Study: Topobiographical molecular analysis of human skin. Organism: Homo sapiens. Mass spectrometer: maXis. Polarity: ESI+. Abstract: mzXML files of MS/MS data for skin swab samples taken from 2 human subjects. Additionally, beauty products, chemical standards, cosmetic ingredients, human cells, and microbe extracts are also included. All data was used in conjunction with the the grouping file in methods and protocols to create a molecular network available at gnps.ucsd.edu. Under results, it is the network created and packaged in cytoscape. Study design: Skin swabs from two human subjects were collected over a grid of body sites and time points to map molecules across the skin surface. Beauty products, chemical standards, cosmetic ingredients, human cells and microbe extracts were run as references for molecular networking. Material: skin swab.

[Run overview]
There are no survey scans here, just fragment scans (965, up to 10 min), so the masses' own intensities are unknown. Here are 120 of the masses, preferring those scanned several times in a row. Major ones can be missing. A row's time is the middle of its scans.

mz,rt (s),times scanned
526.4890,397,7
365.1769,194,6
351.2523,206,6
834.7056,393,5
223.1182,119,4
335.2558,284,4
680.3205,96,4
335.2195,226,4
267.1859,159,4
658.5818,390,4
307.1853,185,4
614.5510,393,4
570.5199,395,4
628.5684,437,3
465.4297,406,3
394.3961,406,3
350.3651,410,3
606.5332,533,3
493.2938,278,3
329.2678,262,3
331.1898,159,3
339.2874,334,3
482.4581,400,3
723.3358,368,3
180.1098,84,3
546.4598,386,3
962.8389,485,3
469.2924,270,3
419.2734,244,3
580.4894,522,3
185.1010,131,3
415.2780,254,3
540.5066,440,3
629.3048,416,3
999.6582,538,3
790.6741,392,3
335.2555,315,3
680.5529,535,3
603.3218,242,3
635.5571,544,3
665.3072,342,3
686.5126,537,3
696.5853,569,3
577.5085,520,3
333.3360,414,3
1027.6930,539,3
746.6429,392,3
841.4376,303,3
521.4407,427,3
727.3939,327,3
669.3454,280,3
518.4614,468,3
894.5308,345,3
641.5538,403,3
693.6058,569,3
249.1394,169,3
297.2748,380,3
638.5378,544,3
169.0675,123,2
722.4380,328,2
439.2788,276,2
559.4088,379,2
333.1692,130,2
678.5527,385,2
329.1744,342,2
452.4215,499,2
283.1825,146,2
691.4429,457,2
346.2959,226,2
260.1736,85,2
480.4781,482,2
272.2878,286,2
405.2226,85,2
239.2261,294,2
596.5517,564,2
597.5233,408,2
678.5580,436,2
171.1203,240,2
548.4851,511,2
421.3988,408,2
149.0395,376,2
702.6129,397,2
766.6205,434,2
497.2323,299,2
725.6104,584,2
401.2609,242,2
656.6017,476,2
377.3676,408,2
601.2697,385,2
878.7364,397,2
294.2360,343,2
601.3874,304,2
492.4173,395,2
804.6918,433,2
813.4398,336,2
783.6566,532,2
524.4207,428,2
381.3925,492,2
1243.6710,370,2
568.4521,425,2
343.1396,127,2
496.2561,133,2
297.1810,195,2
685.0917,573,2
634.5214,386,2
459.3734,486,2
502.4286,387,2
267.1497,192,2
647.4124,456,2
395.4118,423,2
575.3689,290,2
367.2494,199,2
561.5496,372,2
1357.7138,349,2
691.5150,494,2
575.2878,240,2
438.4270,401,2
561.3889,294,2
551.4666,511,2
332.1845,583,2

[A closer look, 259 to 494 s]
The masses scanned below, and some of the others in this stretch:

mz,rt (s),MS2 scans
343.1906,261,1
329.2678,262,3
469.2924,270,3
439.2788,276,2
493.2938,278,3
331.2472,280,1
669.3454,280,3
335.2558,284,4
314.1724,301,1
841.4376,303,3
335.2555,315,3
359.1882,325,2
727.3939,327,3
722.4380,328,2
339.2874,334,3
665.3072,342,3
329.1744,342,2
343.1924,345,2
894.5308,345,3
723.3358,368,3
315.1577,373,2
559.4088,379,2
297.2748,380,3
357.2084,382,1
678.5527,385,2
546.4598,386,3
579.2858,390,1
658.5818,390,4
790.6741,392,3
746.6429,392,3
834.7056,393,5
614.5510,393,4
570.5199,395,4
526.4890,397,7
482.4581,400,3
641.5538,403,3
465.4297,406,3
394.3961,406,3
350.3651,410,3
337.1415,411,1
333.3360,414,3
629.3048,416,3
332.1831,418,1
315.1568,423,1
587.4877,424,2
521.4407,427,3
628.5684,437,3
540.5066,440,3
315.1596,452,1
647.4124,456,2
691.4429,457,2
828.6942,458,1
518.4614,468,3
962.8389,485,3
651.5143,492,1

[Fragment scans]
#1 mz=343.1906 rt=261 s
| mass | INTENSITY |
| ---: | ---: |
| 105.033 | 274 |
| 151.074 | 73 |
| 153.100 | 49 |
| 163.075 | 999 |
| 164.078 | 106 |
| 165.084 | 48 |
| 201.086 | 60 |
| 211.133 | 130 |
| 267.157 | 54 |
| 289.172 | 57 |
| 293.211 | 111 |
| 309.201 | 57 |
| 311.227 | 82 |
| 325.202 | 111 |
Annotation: Best ion formula, uncertain: C21H27O4+.
Peaks: 267.157 C15H23O4+ (loss of C6H4); 211.133 C12H19O3+; 163.075 C10H11O2+; 151.074 C9H11O2+; 105.033 C7H5O+

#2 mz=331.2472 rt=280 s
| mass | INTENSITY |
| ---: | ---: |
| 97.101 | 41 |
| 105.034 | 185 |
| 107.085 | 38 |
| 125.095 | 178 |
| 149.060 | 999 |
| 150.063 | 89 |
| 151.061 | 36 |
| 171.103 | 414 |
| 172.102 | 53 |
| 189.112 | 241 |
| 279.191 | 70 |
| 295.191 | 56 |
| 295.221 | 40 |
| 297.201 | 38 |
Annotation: Tentatively 9-(9-hydroxynonoxy)-9-oxononanoic acid, O=C(O)CCCCCCCC(=O)OCCCCCCCCCO (C18H34O5, [M+H]+). A better scan would help confirm this.
Peaks: 279.191 C17H27O3+; 189.112 C9H17O4+; 149.060 C9H9O2+; 125.095 C8H13O+; 105.034 C7H5O+; 97.101 C7H13+
Candidates for C18H34O5 [M+H]+, with the chance of each: 9-(9-hydroxynonoxy)-9-oxononanoic acid, O=C(O)CCCCCCCC(=O)OCCCCCCCCCO (0.57); other (0.43)

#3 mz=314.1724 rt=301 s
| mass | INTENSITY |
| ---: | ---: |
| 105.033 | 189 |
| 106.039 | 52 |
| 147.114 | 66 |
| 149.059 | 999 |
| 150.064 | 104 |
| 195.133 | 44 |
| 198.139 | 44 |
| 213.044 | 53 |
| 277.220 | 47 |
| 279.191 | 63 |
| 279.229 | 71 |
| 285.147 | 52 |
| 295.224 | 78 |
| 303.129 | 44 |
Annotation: Best ion formula, uncertain: C14H24N3O5+. The call may need more than this one scan.
Peaks: 195.133 C7H19N2O4+; 149.059 C9H9O2+; 147.114 C11H15+; 105.033 C7H5O+
Candidates for C14H23N3O5 [M+H]+, with the chance of each: Thr-Pro-Pro, CC(O)C(N)C(=O)N1CCCC1C(=O)N1CCCC1C(=O)O (0.39); other (0.61)

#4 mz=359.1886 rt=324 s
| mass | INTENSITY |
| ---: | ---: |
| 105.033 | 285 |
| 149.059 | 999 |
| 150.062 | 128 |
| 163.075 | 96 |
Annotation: Best ion formula, uncertain: C21H27O5+. A better scan would help confirm this.
Peaks: 163.075 C10H11O2+; 149.059 C9H9O2+; 105.033 C7H5O+

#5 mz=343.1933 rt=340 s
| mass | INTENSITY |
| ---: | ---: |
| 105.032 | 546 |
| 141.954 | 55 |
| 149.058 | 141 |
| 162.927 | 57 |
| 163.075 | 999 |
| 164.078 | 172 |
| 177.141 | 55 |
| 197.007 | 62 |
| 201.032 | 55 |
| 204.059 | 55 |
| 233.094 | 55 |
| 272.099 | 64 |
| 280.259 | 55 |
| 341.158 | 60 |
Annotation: Best ion formula, uncertain: C21H27O4+.
Peaks: 163.075 C10H11O2+; 149.058 C9H9O2+; 105.032 C7H5O+

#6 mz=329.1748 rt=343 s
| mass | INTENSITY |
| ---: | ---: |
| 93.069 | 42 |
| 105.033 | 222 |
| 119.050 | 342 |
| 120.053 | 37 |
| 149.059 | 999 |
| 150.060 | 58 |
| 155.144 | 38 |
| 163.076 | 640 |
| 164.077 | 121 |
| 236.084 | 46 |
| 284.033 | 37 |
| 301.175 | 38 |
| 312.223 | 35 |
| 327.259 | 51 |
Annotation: Best ion formula, uncertain: C20H25O4+. A better scan would help confirm this.
Peaks: 163.076 C10H11O2+; 149.059 C9H9O2+; 119.050 C8H7O+; 105.033 C7H5O+; 93.069 C7H9+

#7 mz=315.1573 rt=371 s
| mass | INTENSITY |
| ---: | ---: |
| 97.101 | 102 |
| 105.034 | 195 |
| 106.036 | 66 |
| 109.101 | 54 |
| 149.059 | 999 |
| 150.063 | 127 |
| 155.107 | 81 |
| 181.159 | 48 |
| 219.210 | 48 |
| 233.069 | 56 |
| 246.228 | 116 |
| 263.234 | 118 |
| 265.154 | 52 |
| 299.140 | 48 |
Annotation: Best ion formula, uncertain: C19H23O4+. A better scan would help confirm this.
Peaks: 155.107 C9H15O2+; 149.059 C9H9O2+; 109.101 C8H13+; 105.034 C7H5O+; 97.101 C7H13+

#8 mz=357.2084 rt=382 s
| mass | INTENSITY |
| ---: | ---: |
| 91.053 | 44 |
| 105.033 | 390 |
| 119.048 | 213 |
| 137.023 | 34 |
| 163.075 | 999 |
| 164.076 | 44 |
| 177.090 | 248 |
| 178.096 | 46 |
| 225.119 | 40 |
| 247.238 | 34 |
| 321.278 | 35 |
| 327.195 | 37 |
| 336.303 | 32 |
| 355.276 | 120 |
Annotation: Likely formula C22H28O4 ([M+H]+, ion C22H29O4+).
Peaks: 177.090 C11H13O2+; 163.075 C10H11O2+; 119.048 C8H7O+; 105.033 C7H5O+; 91.053 C7H7+

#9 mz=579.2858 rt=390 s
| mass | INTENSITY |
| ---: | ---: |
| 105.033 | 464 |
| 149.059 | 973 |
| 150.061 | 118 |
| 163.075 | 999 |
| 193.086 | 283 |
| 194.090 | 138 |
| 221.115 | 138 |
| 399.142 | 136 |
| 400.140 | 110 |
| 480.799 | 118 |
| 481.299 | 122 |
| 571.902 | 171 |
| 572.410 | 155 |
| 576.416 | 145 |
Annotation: Best ion formula, uncertain: C30H43O11+.
Peaks: 221.115 C13H17O3+; 193.086 C11H13O3+; 163.075 C10H11O2+; 149.059 C9H9O2+; 105.033 C7H5O+
Candidates for C30H42O11 [M+H]+, with the chance of each: O=C(OCCOCCOCCOCCOCCOCCOCCOCCOC(=O)c1ccccc1)c1ccccc1 (0.23); other (0.77)

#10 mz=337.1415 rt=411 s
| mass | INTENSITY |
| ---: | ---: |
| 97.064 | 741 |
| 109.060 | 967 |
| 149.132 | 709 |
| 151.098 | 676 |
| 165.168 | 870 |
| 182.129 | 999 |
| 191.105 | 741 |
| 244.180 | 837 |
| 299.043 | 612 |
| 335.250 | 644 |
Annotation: Best ion formula, uncertain: C19H22NaO4+. Another ion of the same compound would help confirm this.
Peaks: 149.132 C11H17+; 109.060 C5H10NaO+

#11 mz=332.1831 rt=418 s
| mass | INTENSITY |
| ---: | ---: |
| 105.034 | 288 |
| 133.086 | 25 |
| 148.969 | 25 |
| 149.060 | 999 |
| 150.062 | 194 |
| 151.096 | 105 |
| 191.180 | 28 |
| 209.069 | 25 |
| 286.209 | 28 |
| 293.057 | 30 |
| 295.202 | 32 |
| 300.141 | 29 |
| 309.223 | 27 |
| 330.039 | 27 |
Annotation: Best ion formula, uncertain: C19H26NO4+. A better scan would help confirm this.
Peaks: 151.096 C6H15O4+; 149.060 C9H9O2+; 105.034 C7H5O+

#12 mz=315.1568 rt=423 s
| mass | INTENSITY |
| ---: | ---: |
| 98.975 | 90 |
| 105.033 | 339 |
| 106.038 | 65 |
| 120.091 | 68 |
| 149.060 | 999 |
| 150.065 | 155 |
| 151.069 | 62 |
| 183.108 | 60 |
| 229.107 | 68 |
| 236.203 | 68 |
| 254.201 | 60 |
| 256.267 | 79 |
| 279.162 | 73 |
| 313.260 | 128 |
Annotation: Best ion formula, uncertain: C17H24NaO4+.
Peaks: 149.060 C9H9O2+; 105.033 C7H5O+
Candidates for C17H24O4 [M+Na]+, with the chance of each: 2-octanoyloxyethyl benzoate, CCCCCCCC(=O)OCCOC(=O)c1ccccc1 (0.19); 2-(2-ethylhexanoyloxy)ethyl benzoate, CCCCC(CC)C(=O)OCCOC(=O)c1ccccc1 (0.05); other (0.76)

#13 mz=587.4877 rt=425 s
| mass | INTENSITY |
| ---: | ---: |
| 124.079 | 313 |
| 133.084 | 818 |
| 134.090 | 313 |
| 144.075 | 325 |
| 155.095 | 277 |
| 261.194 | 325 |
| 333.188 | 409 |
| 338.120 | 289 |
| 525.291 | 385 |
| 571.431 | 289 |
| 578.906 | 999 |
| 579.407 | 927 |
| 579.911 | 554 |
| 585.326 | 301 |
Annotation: Best ion formula, uncertain: C34H67O7+. A better scan would help confirm this.

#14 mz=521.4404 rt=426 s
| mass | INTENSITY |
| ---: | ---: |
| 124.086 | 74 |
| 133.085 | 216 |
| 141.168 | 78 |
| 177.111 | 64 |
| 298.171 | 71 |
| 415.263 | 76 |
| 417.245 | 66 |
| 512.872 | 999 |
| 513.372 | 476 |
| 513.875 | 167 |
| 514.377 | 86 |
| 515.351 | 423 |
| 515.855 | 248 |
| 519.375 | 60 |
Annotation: Best ion formula, uncertain: C29H61O7+.

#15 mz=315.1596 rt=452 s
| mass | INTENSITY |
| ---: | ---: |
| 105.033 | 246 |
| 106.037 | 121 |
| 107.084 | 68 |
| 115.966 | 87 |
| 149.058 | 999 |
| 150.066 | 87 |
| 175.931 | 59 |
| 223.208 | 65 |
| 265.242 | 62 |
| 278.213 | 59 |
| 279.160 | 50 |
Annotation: Best ion formula, uncertain: C17H24NaO4+.
Peaks: 279.160 C16H23O4+ (loss of CHNa); 149.058 C9H9O2+; 105.033 C7H5O+
Candidates for C17H24O4 [M+Na]+, with the chance of each: 2-octanoyloxyethyl benzoate, CCCCCCCC(=O)OCCOC(=O)c1ccccc1 (0.19); 2-(2-ethylhexanoyloxy)ethyl benzoate, CCCCC(CC)C(=O)OCCOC(=O)c1ccccc1 (0.05); other (0.76)

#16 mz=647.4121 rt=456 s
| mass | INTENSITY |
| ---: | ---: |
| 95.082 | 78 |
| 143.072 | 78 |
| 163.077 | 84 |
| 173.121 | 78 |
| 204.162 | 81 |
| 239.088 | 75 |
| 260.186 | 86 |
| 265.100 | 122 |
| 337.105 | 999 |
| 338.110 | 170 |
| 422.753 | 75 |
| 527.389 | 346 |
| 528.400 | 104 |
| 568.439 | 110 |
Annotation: Best ion formula, uncertain: C32H64KO10+. Another ion of the same compound would help confirm this.

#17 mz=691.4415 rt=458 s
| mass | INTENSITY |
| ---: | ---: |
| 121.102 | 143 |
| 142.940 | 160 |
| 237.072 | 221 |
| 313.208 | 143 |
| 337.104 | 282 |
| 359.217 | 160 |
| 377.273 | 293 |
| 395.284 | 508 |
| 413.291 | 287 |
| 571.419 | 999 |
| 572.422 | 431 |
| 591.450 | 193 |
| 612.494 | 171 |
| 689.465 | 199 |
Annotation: Best ion formula, uncertain: C34H68KO11+. Another ion of the same compound would help confirm this.

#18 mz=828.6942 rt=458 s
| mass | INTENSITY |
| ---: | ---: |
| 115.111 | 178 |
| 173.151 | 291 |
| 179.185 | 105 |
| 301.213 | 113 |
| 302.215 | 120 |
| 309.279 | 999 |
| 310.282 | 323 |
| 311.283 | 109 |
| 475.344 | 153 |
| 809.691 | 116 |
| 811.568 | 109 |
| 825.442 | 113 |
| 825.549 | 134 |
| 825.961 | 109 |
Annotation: Best ion formula, uncertain: C48H94NO9+.
Peaks: 309.279 C20H37O2+; 301.213 C20H29O2+; 173.151 C10H21O2+; 115.111 C7H15O+

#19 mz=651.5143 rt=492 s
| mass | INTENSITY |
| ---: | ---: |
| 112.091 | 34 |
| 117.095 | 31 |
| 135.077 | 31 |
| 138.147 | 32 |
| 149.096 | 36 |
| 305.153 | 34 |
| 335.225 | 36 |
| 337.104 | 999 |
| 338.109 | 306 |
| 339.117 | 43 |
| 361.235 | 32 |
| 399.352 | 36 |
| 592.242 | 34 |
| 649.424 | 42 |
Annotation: Best ion formula, uncertain: C34H71N2O9+. Another ion of the same compound would help confirm this.

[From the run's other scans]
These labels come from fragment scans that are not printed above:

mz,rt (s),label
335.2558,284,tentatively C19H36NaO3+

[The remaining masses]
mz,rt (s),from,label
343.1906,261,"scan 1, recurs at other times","tentatively C21H27O4+ (perhaps background, or a peak's tail)"
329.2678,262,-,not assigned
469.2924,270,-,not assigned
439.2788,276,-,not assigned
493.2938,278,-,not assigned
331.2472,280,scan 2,"tentatively 9-(9-hydroxynonoxy)-9-oxononanoic acid, C18H34O5 [M+H]+"
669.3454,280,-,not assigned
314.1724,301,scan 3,tentatively C14H24N3O5+
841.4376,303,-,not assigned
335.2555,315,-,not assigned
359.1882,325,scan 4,tentatively C21H27O5+
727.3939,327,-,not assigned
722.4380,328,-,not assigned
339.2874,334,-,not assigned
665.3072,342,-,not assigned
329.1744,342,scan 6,tentatively C20H25O4+
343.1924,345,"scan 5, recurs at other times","tentatively C21H27O4+ (perhaps background, or a peak's tail)"
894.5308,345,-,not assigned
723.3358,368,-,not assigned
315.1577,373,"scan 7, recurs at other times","tentatively C19H23O4+ (perhaps background, or a peak's tail)"
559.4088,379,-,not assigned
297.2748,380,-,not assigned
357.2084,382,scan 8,probably C22H28O4 [M+H]+
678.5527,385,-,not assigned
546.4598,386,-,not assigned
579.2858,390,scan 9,tentatively C30H43O11+
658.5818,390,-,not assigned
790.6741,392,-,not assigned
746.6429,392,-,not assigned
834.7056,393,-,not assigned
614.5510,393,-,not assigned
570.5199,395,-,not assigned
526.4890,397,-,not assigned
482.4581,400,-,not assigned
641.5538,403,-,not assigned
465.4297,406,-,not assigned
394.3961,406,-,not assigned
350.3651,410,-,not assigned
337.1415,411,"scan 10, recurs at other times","tentatively C19H22NaO4+ (perhaps background, or a peak's tail)"
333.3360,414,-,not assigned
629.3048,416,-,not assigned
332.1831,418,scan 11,tentatively C19H26NO4+
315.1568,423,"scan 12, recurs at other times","tentatively C17H24NaO4+ (perhaps background, or a peak's tail)"
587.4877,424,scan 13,"tentatively C34H67O7+, in a PEG-type series, so probably a contaminant"
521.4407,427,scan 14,"tentatively C29H61O7+, in a PEG-type series, so probably a contaminant"
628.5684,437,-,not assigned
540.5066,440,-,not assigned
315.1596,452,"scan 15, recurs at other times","tentatively C17H24NaO4+ (perhaps background, or a peak's tail)"
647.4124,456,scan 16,tentatively C32H64KO10+
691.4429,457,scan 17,tentatively C34H68KO11+
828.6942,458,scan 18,tentatively C48H94NO9+
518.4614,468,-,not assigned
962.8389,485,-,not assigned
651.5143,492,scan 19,tentatively C34H71N2O9+